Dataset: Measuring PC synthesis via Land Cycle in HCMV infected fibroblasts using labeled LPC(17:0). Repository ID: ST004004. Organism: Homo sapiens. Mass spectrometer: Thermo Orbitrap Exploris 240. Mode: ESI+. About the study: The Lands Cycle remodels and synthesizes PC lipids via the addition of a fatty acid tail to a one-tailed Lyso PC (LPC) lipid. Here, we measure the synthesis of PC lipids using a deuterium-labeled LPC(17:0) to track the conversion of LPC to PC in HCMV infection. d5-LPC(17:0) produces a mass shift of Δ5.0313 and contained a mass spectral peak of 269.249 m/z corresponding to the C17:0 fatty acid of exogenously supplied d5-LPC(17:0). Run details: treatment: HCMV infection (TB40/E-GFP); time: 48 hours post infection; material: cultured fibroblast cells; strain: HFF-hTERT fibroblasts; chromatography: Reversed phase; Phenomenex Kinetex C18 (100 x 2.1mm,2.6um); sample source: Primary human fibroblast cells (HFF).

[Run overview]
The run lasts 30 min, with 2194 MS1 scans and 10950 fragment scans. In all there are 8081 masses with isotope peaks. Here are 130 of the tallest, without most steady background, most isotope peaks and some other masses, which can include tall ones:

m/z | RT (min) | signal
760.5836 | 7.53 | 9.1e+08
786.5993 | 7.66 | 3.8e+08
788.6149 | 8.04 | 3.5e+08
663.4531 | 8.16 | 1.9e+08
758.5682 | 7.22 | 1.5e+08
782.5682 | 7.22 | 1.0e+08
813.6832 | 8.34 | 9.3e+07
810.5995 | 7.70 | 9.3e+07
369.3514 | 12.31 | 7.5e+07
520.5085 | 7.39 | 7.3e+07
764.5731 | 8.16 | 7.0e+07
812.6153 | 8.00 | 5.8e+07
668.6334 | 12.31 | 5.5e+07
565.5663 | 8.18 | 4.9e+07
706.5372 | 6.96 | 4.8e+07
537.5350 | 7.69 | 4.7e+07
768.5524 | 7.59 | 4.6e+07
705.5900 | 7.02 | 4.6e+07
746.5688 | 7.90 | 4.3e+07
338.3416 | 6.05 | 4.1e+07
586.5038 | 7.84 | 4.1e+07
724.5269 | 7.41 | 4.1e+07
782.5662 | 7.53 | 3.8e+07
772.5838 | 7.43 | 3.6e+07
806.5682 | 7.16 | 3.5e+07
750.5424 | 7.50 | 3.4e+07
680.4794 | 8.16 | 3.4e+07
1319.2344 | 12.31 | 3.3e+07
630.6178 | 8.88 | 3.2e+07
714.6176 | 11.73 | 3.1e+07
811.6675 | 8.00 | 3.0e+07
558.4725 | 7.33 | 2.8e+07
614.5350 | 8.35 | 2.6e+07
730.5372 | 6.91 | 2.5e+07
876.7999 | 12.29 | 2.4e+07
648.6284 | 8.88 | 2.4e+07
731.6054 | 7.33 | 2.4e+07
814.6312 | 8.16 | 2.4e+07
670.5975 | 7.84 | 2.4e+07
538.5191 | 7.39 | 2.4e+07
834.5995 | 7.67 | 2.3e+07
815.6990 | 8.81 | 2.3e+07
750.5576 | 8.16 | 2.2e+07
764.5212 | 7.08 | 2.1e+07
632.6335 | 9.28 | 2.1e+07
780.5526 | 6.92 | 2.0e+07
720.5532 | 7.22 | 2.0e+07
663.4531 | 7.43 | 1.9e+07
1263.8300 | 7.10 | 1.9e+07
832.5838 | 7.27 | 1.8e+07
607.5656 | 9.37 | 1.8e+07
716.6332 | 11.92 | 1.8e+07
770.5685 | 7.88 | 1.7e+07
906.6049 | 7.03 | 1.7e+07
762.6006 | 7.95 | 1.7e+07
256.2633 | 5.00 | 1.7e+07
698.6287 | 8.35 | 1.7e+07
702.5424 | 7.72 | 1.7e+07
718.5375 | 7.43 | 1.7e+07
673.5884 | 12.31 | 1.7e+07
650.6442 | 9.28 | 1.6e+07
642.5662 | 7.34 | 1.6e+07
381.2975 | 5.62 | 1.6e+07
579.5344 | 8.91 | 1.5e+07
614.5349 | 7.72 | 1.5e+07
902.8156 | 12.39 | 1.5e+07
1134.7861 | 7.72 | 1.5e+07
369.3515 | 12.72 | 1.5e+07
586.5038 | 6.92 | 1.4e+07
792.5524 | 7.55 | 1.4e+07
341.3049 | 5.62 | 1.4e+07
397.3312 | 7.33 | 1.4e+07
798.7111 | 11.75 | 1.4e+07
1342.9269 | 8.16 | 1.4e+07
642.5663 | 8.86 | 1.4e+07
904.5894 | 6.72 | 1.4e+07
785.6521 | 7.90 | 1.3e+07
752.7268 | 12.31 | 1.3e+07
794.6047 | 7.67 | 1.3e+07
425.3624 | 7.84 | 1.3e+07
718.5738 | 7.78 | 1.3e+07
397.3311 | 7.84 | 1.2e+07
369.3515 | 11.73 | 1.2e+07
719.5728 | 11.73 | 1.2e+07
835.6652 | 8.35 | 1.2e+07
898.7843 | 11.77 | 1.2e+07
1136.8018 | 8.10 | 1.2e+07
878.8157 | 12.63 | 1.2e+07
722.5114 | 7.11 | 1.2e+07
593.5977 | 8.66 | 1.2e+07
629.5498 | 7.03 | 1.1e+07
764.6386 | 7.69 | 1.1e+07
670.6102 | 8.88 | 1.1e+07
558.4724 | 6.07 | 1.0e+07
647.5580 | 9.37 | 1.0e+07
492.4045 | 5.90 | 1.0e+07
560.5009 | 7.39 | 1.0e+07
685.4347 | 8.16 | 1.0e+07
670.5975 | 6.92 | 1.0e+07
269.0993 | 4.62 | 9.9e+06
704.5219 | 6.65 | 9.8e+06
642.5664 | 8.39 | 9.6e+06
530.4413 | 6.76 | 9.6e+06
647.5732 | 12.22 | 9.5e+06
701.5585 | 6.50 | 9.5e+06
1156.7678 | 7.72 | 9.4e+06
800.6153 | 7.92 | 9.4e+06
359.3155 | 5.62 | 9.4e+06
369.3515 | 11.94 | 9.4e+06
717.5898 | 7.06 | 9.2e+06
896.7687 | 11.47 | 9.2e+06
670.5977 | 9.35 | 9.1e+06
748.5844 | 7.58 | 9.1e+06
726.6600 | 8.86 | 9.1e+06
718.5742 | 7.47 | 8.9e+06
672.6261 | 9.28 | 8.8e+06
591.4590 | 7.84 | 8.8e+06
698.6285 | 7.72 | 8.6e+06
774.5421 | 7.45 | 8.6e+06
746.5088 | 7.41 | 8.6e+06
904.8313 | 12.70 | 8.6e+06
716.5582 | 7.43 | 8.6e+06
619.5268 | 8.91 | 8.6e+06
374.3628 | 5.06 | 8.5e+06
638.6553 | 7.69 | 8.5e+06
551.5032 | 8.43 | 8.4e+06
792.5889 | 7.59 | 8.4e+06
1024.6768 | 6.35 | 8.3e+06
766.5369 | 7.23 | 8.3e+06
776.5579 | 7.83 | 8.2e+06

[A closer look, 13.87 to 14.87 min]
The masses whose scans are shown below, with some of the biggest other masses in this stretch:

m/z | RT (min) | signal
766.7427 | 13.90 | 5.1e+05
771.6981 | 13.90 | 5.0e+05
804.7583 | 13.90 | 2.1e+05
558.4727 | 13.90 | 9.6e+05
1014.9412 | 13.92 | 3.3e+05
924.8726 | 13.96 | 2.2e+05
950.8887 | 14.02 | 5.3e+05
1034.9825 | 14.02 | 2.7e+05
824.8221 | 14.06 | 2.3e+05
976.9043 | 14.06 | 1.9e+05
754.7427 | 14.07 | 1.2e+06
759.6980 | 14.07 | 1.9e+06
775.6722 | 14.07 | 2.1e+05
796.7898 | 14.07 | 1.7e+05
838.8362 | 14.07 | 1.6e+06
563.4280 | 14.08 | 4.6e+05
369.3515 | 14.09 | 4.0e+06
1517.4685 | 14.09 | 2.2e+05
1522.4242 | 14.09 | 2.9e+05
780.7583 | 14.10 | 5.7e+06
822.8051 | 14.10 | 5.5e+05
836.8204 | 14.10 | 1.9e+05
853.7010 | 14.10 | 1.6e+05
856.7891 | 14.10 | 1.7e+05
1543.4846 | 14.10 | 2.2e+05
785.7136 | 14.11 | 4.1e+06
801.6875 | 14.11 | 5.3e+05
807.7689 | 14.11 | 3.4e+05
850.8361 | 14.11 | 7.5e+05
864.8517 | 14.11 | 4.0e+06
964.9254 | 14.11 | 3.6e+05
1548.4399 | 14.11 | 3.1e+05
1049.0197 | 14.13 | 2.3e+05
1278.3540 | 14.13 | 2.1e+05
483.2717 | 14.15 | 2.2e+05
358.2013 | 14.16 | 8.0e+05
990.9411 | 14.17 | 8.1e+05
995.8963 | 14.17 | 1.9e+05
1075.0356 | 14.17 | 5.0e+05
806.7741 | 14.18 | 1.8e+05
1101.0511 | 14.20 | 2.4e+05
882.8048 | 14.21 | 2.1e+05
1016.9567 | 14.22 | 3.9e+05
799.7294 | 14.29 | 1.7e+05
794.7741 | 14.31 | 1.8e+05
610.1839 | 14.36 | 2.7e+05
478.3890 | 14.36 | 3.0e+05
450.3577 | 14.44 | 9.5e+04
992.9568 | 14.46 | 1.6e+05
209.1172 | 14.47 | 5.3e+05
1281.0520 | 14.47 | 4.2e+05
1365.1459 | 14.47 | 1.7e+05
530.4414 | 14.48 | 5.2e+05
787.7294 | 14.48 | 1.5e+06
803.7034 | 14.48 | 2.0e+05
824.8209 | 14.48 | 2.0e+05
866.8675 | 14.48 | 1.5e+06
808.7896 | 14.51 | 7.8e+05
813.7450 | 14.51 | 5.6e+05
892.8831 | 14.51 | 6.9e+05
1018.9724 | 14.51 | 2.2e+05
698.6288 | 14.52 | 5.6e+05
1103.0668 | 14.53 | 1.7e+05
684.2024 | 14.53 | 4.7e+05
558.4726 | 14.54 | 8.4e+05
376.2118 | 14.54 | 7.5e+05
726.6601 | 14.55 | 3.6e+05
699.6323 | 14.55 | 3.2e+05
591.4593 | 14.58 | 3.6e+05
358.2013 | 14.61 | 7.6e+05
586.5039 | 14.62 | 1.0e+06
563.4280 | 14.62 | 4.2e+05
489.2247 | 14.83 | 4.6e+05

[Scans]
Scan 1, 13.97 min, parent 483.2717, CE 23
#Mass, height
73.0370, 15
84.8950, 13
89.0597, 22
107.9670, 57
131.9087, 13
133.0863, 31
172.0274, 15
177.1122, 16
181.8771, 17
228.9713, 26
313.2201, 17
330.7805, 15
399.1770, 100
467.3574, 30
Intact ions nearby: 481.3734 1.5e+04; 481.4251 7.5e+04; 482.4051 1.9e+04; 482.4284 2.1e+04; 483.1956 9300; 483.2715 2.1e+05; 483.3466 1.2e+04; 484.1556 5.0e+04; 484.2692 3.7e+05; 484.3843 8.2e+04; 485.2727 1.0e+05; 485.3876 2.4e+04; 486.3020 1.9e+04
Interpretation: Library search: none. No formula scored well.

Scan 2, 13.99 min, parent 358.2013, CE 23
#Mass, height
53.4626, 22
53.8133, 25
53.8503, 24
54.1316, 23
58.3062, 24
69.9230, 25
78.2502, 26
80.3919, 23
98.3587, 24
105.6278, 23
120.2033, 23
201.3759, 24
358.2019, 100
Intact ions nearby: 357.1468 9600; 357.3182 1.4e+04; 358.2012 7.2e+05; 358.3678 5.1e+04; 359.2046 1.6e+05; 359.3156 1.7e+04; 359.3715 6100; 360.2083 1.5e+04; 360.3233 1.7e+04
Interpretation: The ion is C21H28NO4+. This scan alone may not settle the call.

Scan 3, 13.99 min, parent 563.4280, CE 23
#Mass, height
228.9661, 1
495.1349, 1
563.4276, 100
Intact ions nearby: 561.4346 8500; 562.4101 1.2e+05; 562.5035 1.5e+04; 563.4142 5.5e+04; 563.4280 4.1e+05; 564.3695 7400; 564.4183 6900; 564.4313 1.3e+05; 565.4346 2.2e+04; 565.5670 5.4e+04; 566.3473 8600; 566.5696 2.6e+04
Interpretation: Best ion formula, uncertain: C32H60NaO6+. Another ion of the same compound would help confirm this.

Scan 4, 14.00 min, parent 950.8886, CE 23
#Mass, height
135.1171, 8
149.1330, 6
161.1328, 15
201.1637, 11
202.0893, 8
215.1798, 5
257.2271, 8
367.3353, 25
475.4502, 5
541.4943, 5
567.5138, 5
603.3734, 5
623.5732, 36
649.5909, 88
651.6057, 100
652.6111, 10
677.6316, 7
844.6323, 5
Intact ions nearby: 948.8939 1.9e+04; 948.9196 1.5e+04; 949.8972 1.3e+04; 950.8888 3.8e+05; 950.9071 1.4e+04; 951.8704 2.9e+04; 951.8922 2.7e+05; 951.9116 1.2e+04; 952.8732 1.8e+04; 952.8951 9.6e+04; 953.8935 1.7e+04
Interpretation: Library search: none. No formula scored well.

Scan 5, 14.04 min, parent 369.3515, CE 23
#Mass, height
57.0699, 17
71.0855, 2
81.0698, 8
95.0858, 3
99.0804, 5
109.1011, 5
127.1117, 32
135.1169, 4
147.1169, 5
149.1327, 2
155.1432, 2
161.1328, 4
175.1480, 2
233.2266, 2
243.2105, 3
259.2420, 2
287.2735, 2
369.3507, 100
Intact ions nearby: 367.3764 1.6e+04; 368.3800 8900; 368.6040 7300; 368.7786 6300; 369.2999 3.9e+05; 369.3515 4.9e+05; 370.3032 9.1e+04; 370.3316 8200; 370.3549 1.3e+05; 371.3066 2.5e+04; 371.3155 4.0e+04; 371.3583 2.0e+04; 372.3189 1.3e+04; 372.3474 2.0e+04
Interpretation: The ion is C27H45+. This scan alone may not settle the call.
Possible structures (probability): Cholesterol, CC(C)CCCC(C)C1CCC2C3CC=C4CC(O)CCC4(C)C3CCC12C as [M+H-H2O]+ 0.36; 5-beta-cholestan-3-beta,6-beta-diol, CC(C)CCCC(C)C1CCC2C3CC(O)C4CC(O)CCC4(C)C3CCC12C as [M+H-2H2O]+ 0.08; 5beta-cholestane-3alpha,7alpha-diol, CC(C)CCCC(C)C1CCC2C3C(O)CC4CC(O)CCC4(C)C3CCC12C as [M+H-2H2O]+ 0.03; CCCCCCC(C)C1CCC2C3CC=C4CC(O)CCC4(C)C3CCC12C as [M+H-H2O]+ 0.03; CC(CCC(C)(C)C)C1CCC2C3CC=C4CC(O)CCC4(C)C3CCC12C as [M+H-H2O]+ 0.03; something else 0.47
Peaks: 369.3507 precursor; 287.2735 C21H35+; 259.2420 C19H31+; 243.2105 C18H27+; 233.2266 C17H29+; 175.1480 C13H19+; 161.1328 C12H17+; 149.1327 C11H17+; 147.1169 C11H15+; 135.1169 C10H15+; 109.1011 C8H13+; 95.0858 C7H11+; 81.0698 C6H9+; 71.0855 C5H11+; 57.0699 C4H9+

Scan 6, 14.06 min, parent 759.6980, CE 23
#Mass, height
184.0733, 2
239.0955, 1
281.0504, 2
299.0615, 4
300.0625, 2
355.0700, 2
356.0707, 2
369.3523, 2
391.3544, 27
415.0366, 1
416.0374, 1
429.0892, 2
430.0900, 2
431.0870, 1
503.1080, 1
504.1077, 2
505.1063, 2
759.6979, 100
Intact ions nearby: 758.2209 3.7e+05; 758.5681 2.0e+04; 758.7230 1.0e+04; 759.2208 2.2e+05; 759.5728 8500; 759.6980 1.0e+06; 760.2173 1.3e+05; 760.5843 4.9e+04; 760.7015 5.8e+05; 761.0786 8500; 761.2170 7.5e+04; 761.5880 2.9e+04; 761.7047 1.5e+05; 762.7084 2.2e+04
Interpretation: Reads as siloxane background ion.

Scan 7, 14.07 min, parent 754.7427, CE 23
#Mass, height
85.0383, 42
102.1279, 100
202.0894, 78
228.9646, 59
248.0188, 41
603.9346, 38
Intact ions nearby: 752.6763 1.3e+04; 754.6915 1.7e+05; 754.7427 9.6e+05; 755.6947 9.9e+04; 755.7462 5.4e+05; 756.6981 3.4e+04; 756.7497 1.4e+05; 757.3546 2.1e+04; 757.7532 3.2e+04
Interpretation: Best ion formula, uncertain: C51H96NO2+. Some main peaks are unassigned, so the spectrum may be mixed.

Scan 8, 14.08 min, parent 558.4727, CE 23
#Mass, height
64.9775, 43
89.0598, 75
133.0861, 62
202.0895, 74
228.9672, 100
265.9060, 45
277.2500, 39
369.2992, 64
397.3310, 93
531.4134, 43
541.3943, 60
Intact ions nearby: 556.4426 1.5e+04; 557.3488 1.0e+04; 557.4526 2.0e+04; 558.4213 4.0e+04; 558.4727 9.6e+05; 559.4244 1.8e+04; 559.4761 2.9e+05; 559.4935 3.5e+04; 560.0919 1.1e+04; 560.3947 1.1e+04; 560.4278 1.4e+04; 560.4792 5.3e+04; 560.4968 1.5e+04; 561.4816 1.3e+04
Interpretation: The ion is C32H64NO6+. Some main peaks are unassigned, so the spectrum may be mixed.

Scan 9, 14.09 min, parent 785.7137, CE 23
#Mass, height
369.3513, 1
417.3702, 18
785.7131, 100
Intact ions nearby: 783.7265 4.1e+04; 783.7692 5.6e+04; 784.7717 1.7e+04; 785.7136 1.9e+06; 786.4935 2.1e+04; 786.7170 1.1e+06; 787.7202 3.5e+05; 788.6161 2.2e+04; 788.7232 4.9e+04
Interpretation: Probably CE 26:1, C53H94O2, as [M+Na]+.
Peaks: 785.7131 precursor; 417.3702 C26H50NaO2+; 369.3513 C27H45+

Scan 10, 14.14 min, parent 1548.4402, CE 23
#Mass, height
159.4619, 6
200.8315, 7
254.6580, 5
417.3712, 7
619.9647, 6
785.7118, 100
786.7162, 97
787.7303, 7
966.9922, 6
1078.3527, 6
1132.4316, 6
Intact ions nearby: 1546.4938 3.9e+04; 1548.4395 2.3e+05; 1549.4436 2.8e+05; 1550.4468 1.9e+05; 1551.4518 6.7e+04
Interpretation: Comes out with scan 9, and the two masses fit one molecule, C53H94O2, as [M+Na]+ there and [2M+Na]+ here. So this ion is probably C106H188NaO4+.

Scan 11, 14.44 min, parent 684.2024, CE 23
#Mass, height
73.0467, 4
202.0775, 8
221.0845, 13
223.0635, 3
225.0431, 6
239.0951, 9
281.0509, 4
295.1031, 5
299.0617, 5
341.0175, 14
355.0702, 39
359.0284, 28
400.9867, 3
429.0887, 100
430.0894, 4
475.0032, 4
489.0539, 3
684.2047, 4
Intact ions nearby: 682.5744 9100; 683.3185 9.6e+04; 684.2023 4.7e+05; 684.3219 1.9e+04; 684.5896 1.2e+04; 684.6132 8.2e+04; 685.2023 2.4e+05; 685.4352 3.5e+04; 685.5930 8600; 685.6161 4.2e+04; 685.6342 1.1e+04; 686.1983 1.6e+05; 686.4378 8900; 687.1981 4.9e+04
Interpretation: Reads as siloxane background ion.

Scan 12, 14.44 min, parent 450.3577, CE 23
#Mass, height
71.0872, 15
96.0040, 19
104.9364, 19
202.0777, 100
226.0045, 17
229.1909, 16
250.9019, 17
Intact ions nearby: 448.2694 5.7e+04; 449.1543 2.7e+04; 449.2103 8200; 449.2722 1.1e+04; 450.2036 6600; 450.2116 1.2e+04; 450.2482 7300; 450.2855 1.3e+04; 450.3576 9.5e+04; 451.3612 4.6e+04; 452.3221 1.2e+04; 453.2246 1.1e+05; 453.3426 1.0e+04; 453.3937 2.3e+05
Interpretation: Best ion formula, uncertain: C27H48NO4+. This scan alone may not settle the call. Some main peaks are unassigned, so the spectrum may be mixed.

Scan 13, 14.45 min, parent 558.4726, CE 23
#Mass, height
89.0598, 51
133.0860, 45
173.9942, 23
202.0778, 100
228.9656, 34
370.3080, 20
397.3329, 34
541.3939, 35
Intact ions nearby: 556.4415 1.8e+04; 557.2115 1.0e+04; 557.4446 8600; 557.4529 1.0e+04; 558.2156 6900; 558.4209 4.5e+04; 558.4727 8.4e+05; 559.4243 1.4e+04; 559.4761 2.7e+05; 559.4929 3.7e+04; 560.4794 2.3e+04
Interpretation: Best ion formula, uncertain: C32H64NO6+.

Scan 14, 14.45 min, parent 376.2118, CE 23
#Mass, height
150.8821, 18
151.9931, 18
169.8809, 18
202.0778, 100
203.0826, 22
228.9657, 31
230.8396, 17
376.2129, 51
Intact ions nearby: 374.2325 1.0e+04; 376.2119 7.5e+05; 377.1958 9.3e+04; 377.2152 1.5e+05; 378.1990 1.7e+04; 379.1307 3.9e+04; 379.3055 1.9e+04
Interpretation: Best ion formula, uncertain: C21H30NO5+. This scan alone may not settle the call.

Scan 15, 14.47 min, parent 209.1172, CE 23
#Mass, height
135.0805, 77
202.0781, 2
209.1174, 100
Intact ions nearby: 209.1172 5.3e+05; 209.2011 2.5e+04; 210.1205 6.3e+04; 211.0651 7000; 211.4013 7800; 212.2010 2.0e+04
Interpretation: Ion C12H17O3+, likely [M+H]+ of C12H16O3; structure open.
Peaks: 209.1174 precursor; 135.0805 C9H11O+

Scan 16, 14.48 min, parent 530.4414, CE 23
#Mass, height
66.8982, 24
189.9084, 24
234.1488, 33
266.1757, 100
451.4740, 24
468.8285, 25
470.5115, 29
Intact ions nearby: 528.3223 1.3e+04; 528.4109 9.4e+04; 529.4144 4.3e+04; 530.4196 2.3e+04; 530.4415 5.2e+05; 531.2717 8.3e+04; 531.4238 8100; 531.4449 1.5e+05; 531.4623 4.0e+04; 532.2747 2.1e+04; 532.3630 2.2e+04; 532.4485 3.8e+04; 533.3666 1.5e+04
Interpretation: The ion is C30H60NO6+. This scan alone may not settle the call.
Peaks: 266.1757 C15H24NO3+; 234.1488 C14H20NO2+

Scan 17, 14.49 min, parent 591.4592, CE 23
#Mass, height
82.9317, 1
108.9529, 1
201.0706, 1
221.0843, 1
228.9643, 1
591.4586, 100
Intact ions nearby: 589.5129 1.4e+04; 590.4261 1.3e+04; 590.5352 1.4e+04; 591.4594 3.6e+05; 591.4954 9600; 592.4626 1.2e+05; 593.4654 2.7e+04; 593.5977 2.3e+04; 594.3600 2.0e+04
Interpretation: Best ion formula, uncertain: C34H64NaO6+. This scan alone may not settle the call.

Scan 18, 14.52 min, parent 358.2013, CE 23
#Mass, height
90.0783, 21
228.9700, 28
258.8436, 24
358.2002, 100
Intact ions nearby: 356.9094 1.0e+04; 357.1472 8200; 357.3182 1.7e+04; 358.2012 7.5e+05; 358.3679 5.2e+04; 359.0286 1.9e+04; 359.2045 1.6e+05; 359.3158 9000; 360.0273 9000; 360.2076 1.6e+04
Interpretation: The ion is C21H28NO4+. This scan alone may not settle the call.

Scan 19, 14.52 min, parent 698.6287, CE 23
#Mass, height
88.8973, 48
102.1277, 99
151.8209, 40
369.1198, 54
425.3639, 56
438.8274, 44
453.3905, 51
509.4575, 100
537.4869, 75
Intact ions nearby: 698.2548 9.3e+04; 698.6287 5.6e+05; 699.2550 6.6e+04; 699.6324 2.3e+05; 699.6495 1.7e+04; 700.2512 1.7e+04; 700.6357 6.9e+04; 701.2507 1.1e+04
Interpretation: The ion is C42H84NO6+.

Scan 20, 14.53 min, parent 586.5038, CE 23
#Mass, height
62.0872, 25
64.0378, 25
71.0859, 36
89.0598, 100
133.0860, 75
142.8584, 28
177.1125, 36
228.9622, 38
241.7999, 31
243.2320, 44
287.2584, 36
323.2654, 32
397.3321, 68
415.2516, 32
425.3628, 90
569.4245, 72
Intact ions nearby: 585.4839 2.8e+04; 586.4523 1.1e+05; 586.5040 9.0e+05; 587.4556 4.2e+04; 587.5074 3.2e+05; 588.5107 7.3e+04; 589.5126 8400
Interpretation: Best ion formula, uncertain: C34H68NO6+.
Peaks: 425.3628 C26H49O4+; 397.3321 C24H45O4+; 287.2584 C17H35O3+; 243.2320 C15H31O2+; 71.0859 C5H11+

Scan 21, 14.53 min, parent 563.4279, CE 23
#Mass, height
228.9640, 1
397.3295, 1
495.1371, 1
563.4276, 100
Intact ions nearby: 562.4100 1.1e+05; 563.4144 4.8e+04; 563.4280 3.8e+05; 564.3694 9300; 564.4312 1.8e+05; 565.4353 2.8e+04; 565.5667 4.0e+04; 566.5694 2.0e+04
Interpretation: Best ion formula, uncertain: C32H60NaO6+. This scan alone may not settle the call.

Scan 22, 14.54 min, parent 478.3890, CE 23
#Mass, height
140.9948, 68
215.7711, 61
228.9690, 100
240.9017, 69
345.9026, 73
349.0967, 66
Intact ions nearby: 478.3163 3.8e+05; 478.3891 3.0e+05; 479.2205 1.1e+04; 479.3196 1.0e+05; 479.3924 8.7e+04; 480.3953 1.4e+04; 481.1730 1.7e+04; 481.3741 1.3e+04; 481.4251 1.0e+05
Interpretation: Best ion formula, uncertain: C29H52NO4+. This scan alone may not settle the call. Some main peaks are unassigned, so the spectrum may be mixed. The spectrum may be mixed.

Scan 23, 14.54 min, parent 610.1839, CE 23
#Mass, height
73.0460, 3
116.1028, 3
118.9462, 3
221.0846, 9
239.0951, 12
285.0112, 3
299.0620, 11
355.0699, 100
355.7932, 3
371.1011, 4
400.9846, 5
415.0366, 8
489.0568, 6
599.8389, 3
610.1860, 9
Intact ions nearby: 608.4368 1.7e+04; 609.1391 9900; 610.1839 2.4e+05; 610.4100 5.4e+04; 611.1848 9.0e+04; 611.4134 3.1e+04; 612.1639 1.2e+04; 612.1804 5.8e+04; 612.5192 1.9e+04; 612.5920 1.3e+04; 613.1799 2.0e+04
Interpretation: Reads as siloxane background ion.

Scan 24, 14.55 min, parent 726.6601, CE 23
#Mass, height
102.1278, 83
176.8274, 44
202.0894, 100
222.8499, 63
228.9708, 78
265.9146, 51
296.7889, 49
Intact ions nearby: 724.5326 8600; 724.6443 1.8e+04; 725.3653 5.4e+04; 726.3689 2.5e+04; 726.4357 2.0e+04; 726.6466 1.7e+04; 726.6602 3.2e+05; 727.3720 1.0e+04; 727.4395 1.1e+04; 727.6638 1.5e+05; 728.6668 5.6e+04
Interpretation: The ion is C44H88NO6+. This scan alone may not settle the call.

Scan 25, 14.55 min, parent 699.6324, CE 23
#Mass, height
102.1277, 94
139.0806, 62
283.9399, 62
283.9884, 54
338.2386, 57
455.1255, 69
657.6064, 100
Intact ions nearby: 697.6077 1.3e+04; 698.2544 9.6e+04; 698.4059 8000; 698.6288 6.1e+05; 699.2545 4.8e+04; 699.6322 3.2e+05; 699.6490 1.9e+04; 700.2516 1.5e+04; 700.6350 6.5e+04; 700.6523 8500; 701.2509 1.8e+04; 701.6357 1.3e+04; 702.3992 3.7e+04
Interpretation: The ion is C42H84NO6+. What was isolated is the M+1 isotope of that ion.

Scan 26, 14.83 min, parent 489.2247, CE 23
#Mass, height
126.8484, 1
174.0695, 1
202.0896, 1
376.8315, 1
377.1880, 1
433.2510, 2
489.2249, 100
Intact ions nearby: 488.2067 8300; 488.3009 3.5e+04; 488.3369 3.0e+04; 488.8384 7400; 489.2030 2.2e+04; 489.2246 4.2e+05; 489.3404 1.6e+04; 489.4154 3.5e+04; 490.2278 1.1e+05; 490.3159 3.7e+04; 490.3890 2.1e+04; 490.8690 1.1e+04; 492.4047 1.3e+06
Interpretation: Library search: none. No formula scored well.

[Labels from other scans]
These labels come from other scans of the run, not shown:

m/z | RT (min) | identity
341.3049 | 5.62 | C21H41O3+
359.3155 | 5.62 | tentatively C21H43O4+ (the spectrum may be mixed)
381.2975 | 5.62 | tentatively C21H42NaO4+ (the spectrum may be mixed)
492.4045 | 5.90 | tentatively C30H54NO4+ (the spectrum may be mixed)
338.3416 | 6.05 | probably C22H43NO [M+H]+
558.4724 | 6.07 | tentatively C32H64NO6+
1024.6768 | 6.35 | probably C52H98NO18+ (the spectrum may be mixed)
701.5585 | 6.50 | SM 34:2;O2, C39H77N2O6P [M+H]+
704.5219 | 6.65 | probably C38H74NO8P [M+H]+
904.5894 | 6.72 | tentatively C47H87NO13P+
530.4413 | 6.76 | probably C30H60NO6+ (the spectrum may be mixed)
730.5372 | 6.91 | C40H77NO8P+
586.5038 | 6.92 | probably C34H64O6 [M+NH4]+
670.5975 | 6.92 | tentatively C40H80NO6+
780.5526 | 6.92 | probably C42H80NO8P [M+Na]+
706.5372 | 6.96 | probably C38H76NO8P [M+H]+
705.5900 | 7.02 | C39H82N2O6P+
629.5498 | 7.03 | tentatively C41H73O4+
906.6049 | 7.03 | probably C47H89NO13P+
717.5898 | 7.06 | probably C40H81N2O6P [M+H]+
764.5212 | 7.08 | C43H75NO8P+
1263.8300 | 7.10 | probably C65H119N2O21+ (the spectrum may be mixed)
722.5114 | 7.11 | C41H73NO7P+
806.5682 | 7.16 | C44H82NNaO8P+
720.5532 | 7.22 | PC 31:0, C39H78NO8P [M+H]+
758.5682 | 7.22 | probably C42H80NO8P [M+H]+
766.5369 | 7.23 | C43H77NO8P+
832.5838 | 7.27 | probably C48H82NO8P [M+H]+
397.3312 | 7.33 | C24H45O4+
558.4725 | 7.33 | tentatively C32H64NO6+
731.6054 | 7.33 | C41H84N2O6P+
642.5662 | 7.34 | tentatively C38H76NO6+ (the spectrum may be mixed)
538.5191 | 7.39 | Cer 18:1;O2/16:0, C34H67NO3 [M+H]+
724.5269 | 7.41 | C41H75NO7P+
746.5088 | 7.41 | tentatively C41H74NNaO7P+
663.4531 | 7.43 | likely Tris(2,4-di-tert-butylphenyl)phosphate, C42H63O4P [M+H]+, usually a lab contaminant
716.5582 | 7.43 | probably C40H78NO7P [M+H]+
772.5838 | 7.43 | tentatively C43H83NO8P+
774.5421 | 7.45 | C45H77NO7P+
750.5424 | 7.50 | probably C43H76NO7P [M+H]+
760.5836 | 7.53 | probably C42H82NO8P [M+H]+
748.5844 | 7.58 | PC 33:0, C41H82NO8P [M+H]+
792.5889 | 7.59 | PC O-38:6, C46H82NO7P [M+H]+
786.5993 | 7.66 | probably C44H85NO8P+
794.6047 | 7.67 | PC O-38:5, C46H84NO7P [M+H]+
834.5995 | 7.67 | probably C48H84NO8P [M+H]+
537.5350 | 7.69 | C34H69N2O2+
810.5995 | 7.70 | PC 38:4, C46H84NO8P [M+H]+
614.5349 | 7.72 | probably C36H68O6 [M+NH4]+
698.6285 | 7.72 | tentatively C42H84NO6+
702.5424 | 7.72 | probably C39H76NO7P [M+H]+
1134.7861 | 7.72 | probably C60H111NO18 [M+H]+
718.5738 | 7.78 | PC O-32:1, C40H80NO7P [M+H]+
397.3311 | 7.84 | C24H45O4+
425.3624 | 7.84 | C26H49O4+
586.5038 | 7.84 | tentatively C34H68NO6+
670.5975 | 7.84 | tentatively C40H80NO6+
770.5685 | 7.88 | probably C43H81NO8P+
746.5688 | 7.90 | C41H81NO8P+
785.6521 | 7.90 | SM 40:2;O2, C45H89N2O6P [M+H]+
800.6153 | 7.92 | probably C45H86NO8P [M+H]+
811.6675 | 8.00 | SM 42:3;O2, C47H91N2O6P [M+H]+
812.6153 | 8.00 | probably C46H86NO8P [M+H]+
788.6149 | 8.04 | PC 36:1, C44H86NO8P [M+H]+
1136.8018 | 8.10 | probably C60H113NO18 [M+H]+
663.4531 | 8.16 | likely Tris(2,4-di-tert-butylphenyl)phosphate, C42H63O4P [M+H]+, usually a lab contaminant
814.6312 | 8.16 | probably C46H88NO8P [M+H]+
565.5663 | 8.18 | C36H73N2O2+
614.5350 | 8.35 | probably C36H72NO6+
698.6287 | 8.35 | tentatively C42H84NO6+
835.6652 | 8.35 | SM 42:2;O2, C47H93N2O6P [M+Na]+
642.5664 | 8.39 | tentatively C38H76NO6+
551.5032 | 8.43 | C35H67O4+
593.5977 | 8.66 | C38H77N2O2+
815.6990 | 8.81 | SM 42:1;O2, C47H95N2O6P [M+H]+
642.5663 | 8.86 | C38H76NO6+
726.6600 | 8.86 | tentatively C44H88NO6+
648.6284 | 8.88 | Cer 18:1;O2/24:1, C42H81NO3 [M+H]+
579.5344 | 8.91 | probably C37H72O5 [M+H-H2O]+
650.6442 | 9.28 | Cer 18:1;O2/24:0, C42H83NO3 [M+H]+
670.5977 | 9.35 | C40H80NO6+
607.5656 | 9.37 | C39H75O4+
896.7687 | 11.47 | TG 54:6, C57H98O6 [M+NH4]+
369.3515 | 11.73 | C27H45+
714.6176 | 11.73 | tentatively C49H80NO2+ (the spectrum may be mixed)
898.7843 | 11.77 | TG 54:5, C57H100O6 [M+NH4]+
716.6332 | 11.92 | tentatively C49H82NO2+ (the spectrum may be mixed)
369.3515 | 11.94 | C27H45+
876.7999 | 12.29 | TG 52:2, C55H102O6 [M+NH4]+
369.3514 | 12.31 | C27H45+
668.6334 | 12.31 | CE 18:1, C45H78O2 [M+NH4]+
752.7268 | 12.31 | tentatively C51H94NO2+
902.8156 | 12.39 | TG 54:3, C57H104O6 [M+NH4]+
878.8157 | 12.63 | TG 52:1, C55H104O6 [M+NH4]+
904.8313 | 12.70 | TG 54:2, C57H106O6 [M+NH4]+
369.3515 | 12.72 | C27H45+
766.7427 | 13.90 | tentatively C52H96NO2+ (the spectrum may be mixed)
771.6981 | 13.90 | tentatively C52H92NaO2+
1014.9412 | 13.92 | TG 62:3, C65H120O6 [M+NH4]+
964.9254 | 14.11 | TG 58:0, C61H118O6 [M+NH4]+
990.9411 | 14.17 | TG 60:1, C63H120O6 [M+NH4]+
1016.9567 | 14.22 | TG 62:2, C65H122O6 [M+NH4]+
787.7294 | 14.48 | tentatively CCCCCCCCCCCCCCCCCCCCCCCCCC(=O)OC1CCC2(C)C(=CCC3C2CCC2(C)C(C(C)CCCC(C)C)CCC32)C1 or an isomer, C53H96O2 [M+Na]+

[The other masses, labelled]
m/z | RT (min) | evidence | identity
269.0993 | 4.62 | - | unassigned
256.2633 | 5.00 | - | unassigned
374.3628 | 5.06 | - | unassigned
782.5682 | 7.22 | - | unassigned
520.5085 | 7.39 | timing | probably [M+H-H2O]+ of the molecule that gives 538.5191 (Cer 18:1;O2/16:0)
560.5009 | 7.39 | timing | probably [M+Na]+ of the molecule that gives 538.5191 (Cer 18:1;O2/16:0)
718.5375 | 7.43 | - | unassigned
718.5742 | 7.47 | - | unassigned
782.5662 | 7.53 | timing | probably [M+Na]+ of the molecule that gives 760.5836 (C42H82NO8P)
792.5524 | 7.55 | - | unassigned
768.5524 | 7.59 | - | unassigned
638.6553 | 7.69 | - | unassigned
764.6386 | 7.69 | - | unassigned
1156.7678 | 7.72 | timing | probably [M+Na]+ of the molecule that gives 1134.7861 (C60H111NO18)
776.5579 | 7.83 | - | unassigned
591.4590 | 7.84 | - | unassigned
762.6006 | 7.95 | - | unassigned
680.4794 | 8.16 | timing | probably [M+NH4]+ of the molecule that gives 663.4531 (likely Tris(2,4-di-tert-butylphenyl)phosphate), usually a lab contaminant
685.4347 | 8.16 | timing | probably [M+Na]+ of the molecule that gives 663.4531 (likely Tris(2,4-di-tert-butylphenyl)phosphate), usually a lab contaminant
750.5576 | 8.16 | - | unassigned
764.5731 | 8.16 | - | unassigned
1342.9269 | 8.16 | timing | probably [2M+NH4]+ of the molecule that gives 663.4531 (likely Tris(2,4-di-tert-butylphenyl)phosphate), usually a lab contaminant
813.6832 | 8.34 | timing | probably [M+H]+ of the molecule that gives 835.6652 (SM 42:2;O2)
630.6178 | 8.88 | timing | probably [M+H-H2O]+ of the molecule that gives 648.6284 (Cer 18:1;O2/24:1)
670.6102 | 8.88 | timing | probably [M+Na]+ of the molecule that gives 648.6284 (Cer 18:1;O2/24:1)
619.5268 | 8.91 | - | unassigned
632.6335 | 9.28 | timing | probably [M+H-H2O]+ of the molecule that gives 650.6442 (Cer 18:1;O2/24:0)
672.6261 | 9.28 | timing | probably [M+Na]+ of the molecule that gives 650.6442 (Cer 18:1;O2/24:0)
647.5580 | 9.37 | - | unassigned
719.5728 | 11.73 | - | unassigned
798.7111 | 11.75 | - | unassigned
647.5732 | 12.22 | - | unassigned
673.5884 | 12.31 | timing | probably [M+Na]+ of the molecule that gives 668.6334 (CE 18:1)
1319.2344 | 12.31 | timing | probably [2M+NH4]+ of the molecule that gives 668.6334 (CE 18:1)
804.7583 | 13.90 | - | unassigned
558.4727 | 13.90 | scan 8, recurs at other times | probably C32H64NO6+ (the spectrum may be mixed) (perhaps background, or a peak's tail)
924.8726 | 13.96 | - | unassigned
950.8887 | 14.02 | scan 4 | unassigned
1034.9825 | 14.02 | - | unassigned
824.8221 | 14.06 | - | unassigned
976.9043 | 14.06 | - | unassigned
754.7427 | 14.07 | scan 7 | tentatively C51H96NO2+ (the spectrum may be mixed), which with 759.6980 and 775.6722 fits [M+NH4]+ of C51H92O2
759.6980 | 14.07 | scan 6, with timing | probably [M+Na]+ of the molecule that gives 754.7427 (tentatively C51H92O2)
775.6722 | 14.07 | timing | probably [M+K]+ of the molecule that gives 754.7427 (tentatively C51H92O2)
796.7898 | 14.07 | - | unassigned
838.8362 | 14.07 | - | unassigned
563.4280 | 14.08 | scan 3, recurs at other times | tentatively C32H60NaO6+ (perhaps background, or a peak's tail)
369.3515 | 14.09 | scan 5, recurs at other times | probably C27H45+ (perhaps background, or a peak's tail)
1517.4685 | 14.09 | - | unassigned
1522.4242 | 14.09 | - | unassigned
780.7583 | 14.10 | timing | probably [M+NH4]+ of the molecule that gives 785.7136 (likely CE 26:1)
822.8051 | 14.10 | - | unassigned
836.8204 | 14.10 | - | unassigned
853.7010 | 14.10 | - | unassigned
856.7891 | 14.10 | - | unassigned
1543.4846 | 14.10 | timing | probably [2M+NH4]+ of the molecule that gives 785.7136 (likely CE 26:1)
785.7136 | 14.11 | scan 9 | likely CE 26:1, C53H94O2 [M+Na]+
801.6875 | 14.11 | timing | probably [M+K]+ of the molecule that gives 785.7136 (likely CE 26:1)
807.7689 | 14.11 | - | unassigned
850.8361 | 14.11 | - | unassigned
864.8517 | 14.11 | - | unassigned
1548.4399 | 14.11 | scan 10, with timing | probably [2M+Na]+ of the molecule that gives 785.7136 (likely CE 26:1)
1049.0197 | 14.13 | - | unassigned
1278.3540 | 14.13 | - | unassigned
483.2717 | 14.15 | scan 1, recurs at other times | unassigned (perhaps background, or a peak's tail)
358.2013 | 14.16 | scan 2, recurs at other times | probably C21H28NO4+ (perhaps background, or a peak's tail)
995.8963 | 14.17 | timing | probably [M+Na]+ of the molecule that gives 990.9411 (TG 60:1)
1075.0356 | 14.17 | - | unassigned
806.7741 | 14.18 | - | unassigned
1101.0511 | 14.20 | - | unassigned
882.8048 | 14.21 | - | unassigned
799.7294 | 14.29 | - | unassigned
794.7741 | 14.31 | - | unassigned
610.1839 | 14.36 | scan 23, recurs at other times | probably a siloxane background ion (perhaps background, or a peak's tail)
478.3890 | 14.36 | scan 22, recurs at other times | tentatively C29H52NO4+ (the spectrum may be mixed) (perhaps background, or a peak's tail)
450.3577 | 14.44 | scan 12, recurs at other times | tentatively C27H48NO4+ (the spectrum may be mixed) (perhaps background, or a peak's tail)
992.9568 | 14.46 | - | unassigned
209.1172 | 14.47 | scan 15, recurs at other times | probably C12H16O3 [M+H]+ (perhaps background, or a peak's tail)
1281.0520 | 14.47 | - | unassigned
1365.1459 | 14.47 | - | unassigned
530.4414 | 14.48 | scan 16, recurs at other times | probably C30H60NO6+ (perhaps background, or a peak's tail)
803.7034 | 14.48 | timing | probably [M+K]+ of the molecule that gives 787.7294 (C53H96O2)
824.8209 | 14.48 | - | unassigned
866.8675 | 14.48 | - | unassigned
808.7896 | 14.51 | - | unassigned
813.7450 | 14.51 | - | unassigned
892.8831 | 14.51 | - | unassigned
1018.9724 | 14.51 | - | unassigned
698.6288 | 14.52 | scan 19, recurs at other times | probably C42H84NO6+ (perhaps background, or a peak's tail)
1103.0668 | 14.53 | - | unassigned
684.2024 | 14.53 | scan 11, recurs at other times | probably a siloxane background ion (perhaps background, or a peak's tail)
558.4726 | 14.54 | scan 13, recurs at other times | tentatively C32H64NO6+ (perhaps background, or a peak's tail)
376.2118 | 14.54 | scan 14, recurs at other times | tentatively C21H30NO5+ (perhaps background, or a peak's tail)
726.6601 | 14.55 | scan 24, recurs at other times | probably C44H88NO6+ (perhaps background, or a peak's tail)
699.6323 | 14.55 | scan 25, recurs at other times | perhaps an isotope peak of C42H84NO6+ (perhaps background, or a peak's tail)
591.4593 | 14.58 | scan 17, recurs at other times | tentatively C34H64NaO6+ (perhaps background, or a peak's tail)
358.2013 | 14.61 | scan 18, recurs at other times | probably C21H28NO4+ (perhaps background, or a peak's tail)
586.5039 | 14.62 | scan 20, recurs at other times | tentatively C34H68NO6+ (perhaps background, or a peak's tail)
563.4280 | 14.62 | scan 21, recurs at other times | tentatively C32H60NaO6+ (perhaps background, or a peak's tail)
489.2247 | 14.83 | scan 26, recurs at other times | unassigned (perhaps background, or a peak's tail)

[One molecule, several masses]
- At 7.39 min, 3 masses probably come from one molecule, Cer 18:1;O2/16:0 (C34H67NO3): 538.5191 [M+H]+, 560.5009 [M+Na]+ and 520.5085 [M+H-H2O]+.
- At 7.53 min, 2 masses probably come from one molecule, C42H82NO8P: 760.5836 [M+H]+ and 782.5662 [M+Na]+.
- At 7.72 min, 2 masses probably come from one molecule, C60H111NO18: 1134.7861 [M+H]+ and 1156.7678 [M+Na]+.
- At 8.16 min, 4 masses probably come from one molecule, likely Tris(2,4-di-tert-butylphenyl)phosphate (C42H63O4P), usually a lab contaminant: 663.4531 [M+H]+, 685.4347 [M+Na]+, 680.4794 [M+NH4]+ and 1342.9269 [2M+NH4]+.
- At 8.35 min, 2 masses probably come from one molecule, SM 42:2;O2 (C47H93N2O6P): 835.6652 [M+Na]+ and 813.6832 [M+H]+.
- At 8.88 min, 3 masses probably come from one molecule, Cer 18:1;O2/24:1 (C42H81NO3): 648.6284 [M+H]+, 670.6102 [M+Na]+ and 630.6178 [M+H-H2O]+.
- At 9.28 min, 3 masses probably come from one molecule, Cer 18:1;O2/24:0 (C42H83NO3): 650.6442 [M+H]+, 672.6261 [M+Na]+ and 632.6335 [M+H-H2O]+.
- At 12.31 min, 3 masses probably come from one molecule, CE 18:1 (C45H78O2): 668.6334 [M+NH4]+, 673.5884 [M+Na]+ and 1319.2344 [2M+NH4]+.
- At 14.07 min, 3 masses probably come from one molecule, C51H92O2: 754.7427 [M+NH4]+, 759.6980 [M+Na]+ and 775.6722 [M+K]+.
- At 14.11 min, 5 masses probably come from one molecule, likely CE 26:1 (C53H94O2): 785.7136 [M+Na]+, 780.7583 [M+NH4]+, 801.6875 [M+K]+, 1548.4399 [2M+Na]+ and 1543.4846 [2M+NH4]+.
- At 14.17 min, 2 masses probably come from one molecule, TG 60:1 (C63H120O6): 990.9411 [M+NH4]+ and 995.8963 [M+Na]+.
- At 14.48 min, 2 masses probably come from one molecule, tentatively CCCCCCCCCCCCCCCCCCCCCCCCCC(=O)OC1CCC2(C)C(=CCC3C2CCC2(C)C(C(C)CCCC(C)C)CCC32)C1 or an isomer (C53H96O2): 787.7294 [M+Na]+ and 803.7034 [M+K]+.